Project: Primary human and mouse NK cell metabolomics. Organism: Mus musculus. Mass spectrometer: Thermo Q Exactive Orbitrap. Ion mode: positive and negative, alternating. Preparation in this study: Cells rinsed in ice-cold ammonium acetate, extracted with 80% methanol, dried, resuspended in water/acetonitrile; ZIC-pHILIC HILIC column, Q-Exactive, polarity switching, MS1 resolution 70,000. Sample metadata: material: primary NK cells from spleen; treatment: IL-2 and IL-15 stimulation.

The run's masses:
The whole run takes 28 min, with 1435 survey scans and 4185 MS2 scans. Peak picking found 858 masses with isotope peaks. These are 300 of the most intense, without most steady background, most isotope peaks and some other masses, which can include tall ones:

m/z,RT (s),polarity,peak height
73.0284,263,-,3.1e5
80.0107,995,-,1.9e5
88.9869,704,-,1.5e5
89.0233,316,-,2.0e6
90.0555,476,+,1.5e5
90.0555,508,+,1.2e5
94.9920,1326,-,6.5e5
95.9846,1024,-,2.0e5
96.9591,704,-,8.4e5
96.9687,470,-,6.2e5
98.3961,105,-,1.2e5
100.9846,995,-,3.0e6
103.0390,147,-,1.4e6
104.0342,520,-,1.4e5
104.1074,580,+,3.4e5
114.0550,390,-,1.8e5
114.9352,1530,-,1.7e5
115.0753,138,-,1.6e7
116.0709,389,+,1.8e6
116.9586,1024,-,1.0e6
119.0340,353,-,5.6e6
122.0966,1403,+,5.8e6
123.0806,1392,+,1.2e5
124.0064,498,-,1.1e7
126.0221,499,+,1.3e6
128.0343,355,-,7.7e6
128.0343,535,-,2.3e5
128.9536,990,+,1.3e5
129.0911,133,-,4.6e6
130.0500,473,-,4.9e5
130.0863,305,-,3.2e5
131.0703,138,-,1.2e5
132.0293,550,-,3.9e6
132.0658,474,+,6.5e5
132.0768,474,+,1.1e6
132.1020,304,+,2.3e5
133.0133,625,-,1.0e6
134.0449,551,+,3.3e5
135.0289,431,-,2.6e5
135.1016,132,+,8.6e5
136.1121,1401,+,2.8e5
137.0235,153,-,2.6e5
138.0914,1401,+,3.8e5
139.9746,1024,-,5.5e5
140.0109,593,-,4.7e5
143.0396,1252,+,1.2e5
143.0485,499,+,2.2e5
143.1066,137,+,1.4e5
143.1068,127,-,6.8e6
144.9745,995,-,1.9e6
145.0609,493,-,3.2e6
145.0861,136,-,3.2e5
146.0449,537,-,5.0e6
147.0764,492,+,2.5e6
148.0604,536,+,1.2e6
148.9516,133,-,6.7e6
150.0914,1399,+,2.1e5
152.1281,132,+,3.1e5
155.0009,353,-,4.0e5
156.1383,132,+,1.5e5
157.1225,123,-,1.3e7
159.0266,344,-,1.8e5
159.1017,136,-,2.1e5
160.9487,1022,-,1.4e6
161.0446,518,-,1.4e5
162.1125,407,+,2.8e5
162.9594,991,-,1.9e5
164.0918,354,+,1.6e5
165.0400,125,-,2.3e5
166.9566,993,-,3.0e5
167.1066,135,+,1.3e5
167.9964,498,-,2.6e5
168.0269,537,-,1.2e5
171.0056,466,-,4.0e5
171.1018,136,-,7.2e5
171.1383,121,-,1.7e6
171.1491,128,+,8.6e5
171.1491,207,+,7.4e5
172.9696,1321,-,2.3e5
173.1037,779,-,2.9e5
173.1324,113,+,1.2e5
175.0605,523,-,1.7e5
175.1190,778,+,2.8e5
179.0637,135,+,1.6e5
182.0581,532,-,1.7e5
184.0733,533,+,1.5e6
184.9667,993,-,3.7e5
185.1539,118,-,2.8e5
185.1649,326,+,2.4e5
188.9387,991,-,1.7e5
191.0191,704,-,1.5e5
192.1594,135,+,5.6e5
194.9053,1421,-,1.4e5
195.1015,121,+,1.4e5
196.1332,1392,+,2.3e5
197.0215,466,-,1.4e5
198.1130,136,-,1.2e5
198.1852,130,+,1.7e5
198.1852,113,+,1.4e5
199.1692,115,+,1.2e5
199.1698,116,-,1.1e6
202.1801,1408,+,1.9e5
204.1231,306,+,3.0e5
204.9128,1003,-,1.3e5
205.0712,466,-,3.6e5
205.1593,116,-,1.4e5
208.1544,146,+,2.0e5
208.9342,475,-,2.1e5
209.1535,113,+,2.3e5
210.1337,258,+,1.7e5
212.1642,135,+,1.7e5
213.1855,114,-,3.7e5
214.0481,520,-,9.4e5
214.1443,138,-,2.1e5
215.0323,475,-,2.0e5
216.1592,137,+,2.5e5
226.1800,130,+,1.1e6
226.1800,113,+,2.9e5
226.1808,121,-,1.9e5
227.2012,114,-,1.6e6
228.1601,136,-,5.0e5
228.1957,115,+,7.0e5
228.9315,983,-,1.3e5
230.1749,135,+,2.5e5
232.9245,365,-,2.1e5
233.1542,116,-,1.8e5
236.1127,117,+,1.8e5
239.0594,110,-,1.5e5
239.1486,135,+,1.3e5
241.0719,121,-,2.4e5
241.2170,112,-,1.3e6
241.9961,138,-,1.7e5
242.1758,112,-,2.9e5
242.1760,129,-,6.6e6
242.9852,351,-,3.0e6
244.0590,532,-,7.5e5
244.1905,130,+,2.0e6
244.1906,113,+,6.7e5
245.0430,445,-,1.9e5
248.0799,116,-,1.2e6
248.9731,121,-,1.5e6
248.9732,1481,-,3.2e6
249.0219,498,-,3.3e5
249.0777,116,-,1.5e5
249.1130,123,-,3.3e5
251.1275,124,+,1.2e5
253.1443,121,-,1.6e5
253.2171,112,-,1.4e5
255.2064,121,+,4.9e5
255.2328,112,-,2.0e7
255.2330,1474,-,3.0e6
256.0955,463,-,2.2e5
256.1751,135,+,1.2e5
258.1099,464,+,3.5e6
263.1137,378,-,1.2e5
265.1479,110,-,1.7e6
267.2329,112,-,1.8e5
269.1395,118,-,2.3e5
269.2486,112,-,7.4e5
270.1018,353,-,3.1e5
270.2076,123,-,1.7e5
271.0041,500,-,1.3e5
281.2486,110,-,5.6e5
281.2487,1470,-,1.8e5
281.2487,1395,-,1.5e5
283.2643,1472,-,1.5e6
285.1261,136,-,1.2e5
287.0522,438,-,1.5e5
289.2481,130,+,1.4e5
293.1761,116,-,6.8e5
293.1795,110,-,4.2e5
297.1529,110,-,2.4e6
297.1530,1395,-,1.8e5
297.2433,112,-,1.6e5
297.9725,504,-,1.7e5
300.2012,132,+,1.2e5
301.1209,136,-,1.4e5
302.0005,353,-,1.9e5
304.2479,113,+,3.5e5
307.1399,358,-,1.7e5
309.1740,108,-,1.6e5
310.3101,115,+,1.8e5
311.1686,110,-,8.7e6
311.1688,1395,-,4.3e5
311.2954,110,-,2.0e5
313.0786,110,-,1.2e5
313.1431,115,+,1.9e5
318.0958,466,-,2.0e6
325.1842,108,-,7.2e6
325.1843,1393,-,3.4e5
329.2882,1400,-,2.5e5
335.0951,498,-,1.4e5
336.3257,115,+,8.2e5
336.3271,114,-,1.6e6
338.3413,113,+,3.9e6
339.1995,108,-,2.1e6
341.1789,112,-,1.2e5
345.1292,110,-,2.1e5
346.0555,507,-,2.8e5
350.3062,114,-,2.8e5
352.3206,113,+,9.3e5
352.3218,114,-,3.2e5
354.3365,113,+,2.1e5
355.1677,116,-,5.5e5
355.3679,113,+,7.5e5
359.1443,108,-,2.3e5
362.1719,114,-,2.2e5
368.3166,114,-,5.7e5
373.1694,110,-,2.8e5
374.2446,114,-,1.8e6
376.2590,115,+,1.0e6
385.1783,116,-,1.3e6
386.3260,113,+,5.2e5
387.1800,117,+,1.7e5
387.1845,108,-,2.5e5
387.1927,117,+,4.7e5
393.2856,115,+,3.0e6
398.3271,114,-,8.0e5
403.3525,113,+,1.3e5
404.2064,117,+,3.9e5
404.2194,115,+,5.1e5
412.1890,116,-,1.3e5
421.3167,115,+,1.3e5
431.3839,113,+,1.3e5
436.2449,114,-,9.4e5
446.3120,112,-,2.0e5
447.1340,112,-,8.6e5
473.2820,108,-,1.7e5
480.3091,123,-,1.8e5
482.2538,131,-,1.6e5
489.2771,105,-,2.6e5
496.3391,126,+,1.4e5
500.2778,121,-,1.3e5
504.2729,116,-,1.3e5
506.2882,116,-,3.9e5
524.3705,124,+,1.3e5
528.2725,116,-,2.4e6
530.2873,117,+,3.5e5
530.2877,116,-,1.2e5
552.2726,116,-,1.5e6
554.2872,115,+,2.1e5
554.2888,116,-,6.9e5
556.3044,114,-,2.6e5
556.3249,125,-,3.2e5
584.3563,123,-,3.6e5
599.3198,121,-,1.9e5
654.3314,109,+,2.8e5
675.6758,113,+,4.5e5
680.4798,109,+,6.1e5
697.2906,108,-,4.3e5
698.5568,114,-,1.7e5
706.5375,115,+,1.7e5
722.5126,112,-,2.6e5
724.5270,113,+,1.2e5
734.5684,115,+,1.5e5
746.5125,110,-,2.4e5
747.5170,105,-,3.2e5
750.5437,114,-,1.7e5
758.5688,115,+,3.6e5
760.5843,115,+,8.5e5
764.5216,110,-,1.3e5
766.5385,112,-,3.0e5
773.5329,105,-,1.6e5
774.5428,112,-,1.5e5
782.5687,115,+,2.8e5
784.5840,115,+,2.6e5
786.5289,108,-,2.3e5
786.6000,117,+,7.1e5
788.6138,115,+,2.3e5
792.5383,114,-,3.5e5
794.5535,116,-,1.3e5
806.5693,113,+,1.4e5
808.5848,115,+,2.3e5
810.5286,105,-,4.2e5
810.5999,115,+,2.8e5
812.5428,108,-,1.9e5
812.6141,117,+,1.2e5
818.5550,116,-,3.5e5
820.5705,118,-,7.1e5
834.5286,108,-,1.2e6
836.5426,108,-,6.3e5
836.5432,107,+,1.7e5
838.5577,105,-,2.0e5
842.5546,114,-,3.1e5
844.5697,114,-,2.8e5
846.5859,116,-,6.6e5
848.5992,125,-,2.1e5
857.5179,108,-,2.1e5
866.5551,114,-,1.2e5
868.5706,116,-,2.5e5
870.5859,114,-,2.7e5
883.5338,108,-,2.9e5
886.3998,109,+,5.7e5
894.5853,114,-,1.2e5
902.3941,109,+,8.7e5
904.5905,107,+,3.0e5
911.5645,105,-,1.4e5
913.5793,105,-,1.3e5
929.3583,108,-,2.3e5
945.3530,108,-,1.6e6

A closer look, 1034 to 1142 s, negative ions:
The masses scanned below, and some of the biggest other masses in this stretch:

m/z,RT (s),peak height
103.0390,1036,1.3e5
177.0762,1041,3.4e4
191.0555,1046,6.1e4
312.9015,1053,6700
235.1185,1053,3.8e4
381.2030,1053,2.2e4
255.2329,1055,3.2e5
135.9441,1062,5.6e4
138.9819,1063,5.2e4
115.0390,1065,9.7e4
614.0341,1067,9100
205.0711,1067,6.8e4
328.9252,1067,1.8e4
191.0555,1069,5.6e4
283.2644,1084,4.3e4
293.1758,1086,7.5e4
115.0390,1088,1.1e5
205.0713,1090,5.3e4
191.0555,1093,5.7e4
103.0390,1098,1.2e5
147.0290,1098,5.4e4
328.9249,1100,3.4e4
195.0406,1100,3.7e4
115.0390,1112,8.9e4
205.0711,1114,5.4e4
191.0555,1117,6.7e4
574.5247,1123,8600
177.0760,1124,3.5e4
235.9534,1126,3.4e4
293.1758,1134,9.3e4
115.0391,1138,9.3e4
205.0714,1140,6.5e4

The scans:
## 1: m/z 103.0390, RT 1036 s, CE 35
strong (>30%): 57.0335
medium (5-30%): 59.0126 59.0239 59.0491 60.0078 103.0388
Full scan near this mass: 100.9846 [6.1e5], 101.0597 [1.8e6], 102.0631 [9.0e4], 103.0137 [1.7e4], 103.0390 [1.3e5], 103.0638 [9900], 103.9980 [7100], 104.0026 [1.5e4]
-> Mass differences fit CO2 to 59.0491, CH2O2 to 57.0335. Low-mass fragments fit 59.0491 C3H7O-, 59.0126 C2H3O2-, 57.0335 C3H5O-. Tentative formulas, best first: C4H7O3- 0.64. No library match.

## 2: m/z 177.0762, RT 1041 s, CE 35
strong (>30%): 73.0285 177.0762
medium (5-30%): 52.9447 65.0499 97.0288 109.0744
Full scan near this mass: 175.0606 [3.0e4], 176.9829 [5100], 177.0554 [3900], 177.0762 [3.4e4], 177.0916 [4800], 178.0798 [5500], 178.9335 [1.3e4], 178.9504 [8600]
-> Low-mass fragments fit 73.0285 C3H5O2-. Tentative formulas, best first: C7H13O5- 0.68. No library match.

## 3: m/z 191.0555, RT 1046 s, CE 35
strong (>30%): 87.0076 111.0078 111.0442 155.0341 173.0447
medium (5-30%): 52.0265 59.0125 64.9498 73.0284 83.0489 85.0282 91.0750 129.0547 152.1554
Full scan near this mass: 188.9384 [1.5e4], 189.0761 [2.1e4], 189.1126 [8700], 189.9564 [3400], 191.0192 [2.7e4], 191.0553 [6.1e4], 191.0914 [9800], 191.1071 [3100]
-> Tentative composition C7H11O6-.

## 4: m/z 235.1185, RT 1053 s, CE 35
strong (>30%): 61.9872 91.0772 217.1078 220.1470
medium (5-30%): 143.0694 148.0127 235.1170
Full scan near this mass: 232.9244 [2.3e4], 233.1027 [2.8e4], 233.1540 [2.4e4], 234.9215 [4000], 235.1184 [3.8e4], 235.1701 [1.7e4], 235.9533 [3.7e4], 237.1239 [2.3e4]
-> Mass differences fit H2O to 217.1078. Low-mass fragments fit 91.0772 C4H11O2-. Formula: undetermined. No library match.

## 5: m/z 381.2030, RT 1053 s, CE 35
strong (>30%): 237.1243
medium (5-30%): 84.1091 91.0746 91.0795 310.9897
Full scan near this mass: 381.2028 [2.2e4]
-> Tentative composition C19H29N2O6-.

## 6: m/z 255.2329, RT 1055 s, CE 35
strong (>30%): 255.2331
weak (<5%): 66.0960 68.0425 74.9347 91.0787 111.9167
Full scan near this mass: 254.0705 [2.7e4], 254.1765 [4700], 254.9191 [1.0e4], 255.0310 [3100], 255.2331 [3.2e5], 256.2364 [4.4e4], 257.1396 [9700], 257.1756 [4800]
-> Tentative composition C16H31O2-.

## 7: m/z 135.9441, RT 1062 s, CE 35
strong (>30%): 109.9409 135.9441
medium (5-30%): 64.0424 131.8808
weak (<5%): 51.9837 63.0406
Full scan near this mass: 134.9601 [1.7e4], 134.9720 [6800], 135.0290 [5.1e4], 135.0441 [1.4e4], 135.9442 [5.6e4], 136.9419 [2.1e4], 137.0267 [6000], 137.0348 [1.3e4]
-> Reads as inorganic or metal-containing ion.

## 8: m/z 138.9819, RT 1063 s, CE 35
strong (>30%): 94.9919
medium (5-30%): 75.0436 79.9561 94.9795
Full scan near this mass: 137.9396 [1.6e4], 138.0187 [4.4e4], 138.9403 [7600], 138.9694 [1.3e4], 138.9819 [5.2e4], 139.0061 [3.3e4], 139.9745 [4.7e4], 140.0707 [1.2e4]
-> Composition CH3N2O4S-; not identified further.

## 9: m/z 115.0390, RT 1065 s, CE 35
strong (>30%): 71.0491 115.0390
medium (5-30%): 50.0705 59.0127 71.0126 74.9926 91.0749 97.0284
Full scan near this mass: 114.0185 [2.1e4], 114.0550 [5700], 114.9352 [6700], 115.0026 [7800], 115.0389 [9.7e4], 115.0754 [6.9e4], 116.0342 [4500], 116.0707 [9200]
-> Ion C5H7O3-, likely [M-H]- of C5H8O3; structure open.
Structure candidates for C5H8O3 [M-H]-, most likely first:
- 5-oxopentanoate, O=CCCCC(=O)O (18%)
- Levulinic acid, CC(=O)CCC(=O)O (7%)
- 4-hydroxypent-2-enoic acid, CC(O)C=CC(=O)O (6%)
- 2-Methylacetoacetic acid, CC(=O)C(C)C(=O)O (4%)
- 5-hydroxypent-4-enoic acid, O=C(O)CCC=CO (in silico) (3%)
- something else (62%)

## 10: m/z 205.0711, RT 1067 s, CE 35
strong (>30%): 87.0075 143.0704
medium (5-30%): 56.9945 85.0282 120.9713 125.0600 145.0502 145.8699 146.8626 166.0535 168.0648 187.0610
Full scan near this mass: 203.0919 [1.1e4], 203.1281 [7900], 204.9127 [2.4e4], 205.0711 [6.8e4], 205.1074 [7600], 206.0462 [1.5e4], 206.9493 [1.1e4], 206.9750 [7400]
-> Composition C8H13O6-; not identified further.

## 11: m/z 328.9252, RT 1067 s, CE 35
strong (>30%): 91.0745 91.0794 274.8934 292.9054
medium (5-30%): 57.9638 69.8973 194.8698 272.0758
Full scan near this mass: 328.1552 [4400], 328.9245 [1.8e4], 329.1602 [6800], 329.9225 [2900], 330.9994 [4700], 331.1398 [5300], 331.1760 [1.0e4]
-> Reads as inorganic or metal-containing ion.

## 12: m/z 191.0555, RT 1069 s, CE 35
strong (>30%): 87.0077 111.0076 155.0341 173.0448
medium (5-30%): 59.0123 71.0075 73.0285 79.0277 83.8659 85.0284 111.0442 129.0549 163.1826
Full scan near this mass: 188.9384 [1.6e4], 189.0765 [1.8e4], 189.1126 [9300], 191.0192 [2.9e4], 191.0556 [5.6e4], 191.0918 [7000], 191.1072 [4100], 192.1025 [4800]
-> Tentative composition C7H11O6-.

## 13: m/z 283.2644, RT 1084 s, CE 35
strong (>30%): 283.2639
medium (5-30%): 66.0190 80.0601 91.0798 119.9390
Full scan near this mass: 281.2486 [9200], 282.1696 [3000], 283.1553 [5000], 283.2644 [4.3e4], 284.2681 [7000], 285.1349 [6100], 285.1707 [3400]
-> Tentative composition C18H35O2-.

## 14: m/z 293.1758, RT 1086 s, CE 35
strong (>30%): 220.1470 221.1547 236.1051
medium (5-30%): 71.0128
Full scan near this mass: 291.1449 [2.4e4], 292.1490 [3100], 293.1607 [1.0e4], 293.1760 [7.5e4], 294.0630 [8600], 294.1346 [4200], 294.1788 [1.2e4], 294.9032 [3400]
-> Ion C17H25O4-, likely [M-H]- of C17H26O4; structure open.
Structure candidates for C17H26O4 [M-H]-, most likely first:
- CC(C)(C)C1=CC(O)(CCC(=O)O)C=C(C(C)(C)C)C1=O (18%)
- CCOC(=O)C1=CC(O)(C(C)(C)C)C(=O)C(C(C)(C)C)=C1 (4%)
- (3,5-ditert-butyl-4-hydroxyphenyl) 3-hydroxypropanoate, CC(C)(C)c1cc(OC(=O)CCO)cc(C(C)(C)C)c1O (4%)
- something else (74%)

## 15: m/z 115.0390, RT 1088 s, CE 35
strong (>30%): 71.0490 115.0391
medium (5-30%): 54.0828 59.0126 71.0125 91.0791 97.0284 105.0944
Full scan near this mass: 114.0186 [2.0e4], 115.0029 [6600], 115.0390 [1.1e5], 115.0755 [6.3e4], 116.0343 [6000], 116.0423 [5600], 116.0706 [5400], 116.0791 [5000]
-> Ion C5H7O3-, likely [M-H]- of C5H8O3; structure open.
Structure candidates for C5H8O3 [M-H]-, most likely first:
- 5-oxopentanoate, O=CCCCC(=O)O (18%)
- Levulinic acid, CC(=O)CCC(=O)O (7%)
- 4-hydroxypent-2-enoic acid, CC(O)C=CC(=O)O (6%)
- 2-Methylacetoacetic acid, CC(=O)C(C)C(=O)O (4%)
- 5-hydroxypent-4-enoic acid, O=C(O)CCC=CO (in silico) (3%)
- something else (62%)

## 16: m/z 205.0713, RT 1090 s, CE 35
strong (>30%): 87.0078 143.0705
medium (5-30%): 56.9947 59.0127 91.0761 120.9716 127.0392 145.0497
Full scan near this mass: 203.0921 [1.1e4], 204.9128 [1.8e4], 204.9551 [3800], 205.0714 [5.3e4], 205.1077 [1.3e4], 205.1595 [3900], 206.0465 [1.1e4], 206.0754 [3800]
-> Composition C8H13O6-; not identified further.

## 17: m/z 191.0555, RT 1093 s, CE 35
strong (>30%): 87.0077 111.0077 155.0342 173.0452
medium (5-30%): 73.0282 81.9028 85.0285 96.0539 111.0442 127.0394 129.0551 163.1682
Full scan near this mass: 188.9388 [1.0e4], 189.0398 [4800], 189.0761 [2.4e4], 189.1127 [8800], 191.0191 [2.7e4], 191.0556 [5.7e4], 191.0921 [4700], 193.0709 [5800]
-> Tentative composition C7H11O6-.

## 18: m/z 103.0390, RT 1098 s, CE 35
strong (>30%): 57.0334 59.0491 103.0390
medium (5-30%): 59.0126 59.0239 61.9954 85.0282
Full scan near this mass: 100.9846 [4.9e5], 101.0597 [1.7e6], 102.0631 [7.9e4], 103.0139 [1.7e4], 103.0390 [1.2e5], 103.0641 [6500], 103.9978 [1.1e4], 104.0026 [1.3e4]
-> Tentative composition C4H7O3-. May be an in-source fragment.

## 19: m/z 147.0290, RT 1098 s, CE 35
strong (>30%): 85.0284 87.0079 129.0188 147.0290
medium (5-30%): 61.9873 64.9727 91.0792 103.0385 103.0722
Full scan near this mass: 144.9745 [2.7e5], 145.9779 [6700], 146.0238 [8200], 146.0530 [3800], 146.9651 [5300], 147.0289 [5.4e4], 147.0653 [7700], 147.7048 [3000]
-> Composition C5H7O5-; not identified further.

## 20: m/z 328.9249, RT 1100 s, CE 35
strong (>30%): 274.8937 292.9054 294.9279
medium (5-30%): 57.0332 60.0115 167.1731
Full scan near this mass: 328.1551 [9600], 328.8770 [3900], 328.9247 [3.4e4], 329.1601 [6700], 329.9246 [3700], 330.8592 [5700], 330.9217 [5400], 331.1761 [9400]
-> Mass differences fit 2 H2O to 292.9054, 3 H2O to 274.8937. Low-mass fragments fit 57.0332 C3H5O-. Formula: undetermined. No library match.

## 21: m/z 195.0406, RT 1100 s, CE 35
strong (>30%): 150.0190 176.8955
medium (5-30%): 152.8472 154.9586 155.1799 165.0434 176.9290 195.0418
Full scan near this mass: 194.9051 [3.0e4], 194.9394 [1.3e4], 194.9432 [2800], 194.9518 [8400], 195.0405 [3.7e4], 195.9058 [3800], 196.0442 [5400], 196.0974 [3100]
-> Mass differences fit CH3NO to 150.0190. Tentative composition C8H7N2O4-. The spectrum may be mixed.

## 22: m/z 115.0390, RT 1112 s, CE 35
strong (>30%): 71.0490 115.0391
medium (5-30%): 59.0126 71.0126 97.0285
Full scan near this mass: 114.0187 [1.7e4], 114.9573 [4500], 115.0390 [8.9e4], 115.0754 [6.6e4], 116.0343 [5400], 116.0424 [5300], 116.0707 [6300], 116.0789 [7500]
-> Mass differences fit H2O to 97.0285, CO2 to 71.0490. Ion C5H7O3-, likely [M-H]- of C5H8O3; structure open.
Structure candidates for C5H8O3 [M-H]-, most likely first:
- 5-oxopentanoate, O=CCCCC(=O)O (18%)
- Levulinic acid, CC(=O)CCC(=O)O (7%)
- 4-hydroxypent-2-enoic acid, CC(O)C=CC(=O)O (6%)
- 2-Methylacetoacetic acid, CC(=O)C(C)C(=O)O (4%)
- 5-hydroxypent-4-enoic acid, O=C(O)CCC=CO (in silico) (3%)
- something else (62%)

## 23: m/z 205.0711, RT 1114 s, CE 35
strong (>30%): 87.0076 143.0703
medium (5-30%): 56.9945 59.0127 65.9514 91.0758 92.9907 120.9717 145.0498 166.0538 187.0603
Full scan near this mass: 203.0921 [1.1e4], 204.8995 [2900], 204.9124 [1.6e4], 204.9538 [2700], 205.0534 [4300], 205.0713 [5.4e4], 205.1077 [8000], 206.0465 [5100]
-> Composition C8H13O6-; not identified further.

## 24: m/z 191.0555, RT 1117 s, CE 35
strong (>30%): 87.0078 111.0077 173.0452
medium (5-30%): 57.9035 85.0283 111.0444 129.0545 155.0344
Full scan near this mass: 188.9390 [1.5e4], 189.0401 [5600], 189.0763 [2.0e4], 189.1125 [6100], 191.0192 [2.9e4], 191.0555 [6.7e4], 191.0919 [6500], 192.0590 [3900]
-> Tentative composition C7H11O6-.

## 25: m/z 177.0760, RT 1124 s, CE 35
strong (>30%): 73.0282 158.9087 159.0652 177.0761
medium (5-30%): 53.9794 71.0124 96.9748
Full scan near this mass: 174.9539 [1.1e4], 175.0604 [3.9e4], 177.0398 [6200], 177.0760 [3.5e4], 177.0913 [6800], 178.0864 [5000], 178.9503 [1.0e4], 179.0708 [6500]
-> Mass differences fit H2O to 159.0652. Tentative composition C7H13O5-.

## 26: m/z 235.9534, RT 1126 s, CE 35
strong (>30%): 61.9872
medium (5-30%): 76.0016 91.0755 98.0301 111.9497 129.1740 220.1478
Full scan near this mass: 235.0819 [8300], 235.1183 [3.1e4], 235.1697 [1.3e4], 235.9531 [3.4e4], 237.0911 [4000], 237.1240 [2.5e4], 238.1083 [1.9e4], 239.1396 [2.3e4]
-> Tentative formulas, best first: C7H4Cl2NO4- 0.22. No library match.

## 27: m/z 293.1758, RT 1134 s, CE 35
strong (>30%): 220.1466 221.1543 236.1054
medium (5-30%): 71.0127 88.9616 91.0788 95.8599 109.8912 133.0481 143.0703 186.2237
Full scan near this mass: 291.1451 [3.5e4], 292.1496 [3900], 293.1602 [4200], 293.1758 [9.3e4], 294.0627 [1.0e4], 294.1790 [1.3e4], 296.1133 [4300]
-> Tentatively CC(C)(C)C1=CC(O)(CCC(=O)O)C=C(C(C)(C)C)C1=O or a related isomer (C17H26O4, [M-H]-).
Structure candidates for C17H26O4 [M-H]-, most likely first:
- CC(C)(C)C1=CC(O)(CCC(=O)O)C=C(C(C)(C)C)C1=O (33%)
- 2-(3,5-ditert-butyl-4-hydroxyphenoxy)propanoic acid, CC(Oc1cc(C(C)(C)C)c(O)c(C(C)(C)C)c1)C(=O)O (10%)
- something else (57%)

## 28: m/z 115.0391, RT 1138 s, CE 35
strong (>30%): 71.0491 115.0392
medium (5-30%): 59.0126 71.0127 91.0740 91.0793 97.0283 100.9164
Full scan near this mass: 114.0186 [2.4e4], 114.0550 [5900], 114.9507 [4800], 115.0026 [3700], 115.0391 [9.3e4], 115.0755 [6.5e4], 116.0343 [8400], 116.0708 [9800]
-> Mass differences fit H2O to 97.0283, CO2 to 71.0491. Ion C5H7O3-, likely [M-H]- of C5H8O3; structure open.
Structure candidates for C5H8O3 [M-H]-, most likely first:
- 5-oxopentanoate, O=CCCCC(=O)O (18%)
- Levulinic acid, CC(=O)CCC(=O)O (7%)
- 4-hydroxypent-2-enoic acid, CC(O)C=CC(=O)O (6%)
- 2-Methylacetoacetic acid, CC(=O)C(C)C(=O)O (4%)
- 5-hydroxypent-4-enoic acid, O=C(O)CCC=CO (in silico) (3%)
- something else (62%)

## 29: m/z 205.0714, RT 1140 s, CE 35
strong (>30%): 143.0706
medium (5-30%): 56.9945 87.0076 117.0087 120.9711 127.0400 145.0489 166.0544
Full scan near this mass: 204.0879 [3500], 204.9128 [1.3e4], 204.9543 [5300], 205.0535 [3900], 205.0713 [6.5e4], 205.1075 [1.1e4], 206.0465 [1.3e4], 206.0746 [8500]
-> Composition C8H13O6-; not identified further.

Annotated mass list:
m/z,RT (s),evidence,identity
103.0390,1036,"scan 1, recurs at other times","unknown (perhaps background, or a peak's tail)"
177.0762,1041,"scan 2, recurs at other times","unknown (perhaps background, or a peak's tail)"
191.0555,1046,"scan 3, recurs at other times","tentatively C7H11O6- (perhaps background, or a peak's tail)"
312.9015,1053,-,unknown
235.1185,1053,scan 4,unknown
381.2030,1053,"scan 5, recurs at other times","tentatively C19H29N2O6- (perhaps background, or a peak's tail)"
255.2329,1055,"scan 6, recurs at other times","tentatively C16H31O2- (perhaps background, or a peak's tail)"
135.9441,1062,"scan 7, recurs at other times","probably an inorganic or metal-containing ion (perhaps background, or a peak's tail)"
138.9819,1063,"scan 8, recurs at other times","CH3N2O4S- (perhaps background, or a peak's tail)"
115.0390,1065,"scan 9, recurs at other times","probably C5H8O3 [M-H]- (perhaps background, or a peak's tail)"
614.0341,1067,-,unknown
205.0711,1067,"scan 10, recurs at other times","C8H13O6- (perhaps background, or a peak's tail)"
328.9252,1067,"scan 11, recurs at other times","probably an inorganic or metal-containing ion (perhaps background, or a peak's tail)"
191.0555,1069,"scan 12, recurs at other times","tentatively C7H11O6- (perhaps background, or a peak's tail)"
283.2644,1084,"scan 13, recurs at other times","tentatively C18H35O2- (perhaps background, or a peak's tail)"
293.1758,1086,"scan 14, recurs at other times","probably C17H26O4 [M-H]- (perhaps background, or a peak's tail)"
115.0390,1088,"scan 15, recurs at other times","probably C5H8O3 [M-H]- (perhaps background, or a peak's tail)"
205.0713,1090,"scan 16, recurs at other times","C8H13O6- (perhaps background, or a peak's tail)"
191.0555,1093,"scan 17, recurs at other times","tentatively C7H11O6- (perhaps background, or a peak's tail)"
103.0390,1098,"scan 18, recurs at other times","tentatively C4H7O3- (perhaps background, or a peak's tail)"
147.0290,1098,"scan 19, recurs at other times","C5H7O5- (perhaps background, or a peak's tail)"
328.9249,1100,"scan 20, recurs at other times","unknown (perhaps background, or a peak's tail)"
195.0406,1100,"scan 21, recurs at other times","tentatively C8H7N2O4- (the spectrum may be mixed) (perhaps background, or a peak's tail)"
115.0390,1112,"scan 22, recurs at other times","probably C5H8O3 [M-H]- (perhaps background, or a peak's tail)"
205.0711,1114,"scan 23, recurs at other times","C8H13O6- (perhaps background, or a peak's tail)"
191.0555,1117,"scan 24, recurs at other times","tentatively C7H11O6- (perhaps background, or a peak's tail)"
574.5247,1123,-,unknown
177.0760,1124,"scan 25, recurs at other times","tentatively C7H13O5- (perhaps background, or a peak's tail)"
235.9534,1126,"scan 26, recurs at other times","unknown (perhaps background, or a peak's tail)"
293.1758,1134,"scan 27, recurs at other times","tentatively CC(C)(C)C1=CC(O)(CCC(=O)O)C=C(C(C)(C)C)C1=O or an isomer, C17H26O4 [M-H]-, usually a lab contaminant (perhaps background, or a peak's tail)"
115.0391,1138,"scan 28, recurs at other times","probably C5H8O3 [M-H]- (perhaps background, or a peak's tail)"
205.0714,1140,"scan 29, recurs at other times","C8H13O6- (perhaps background, or a peak's tail)"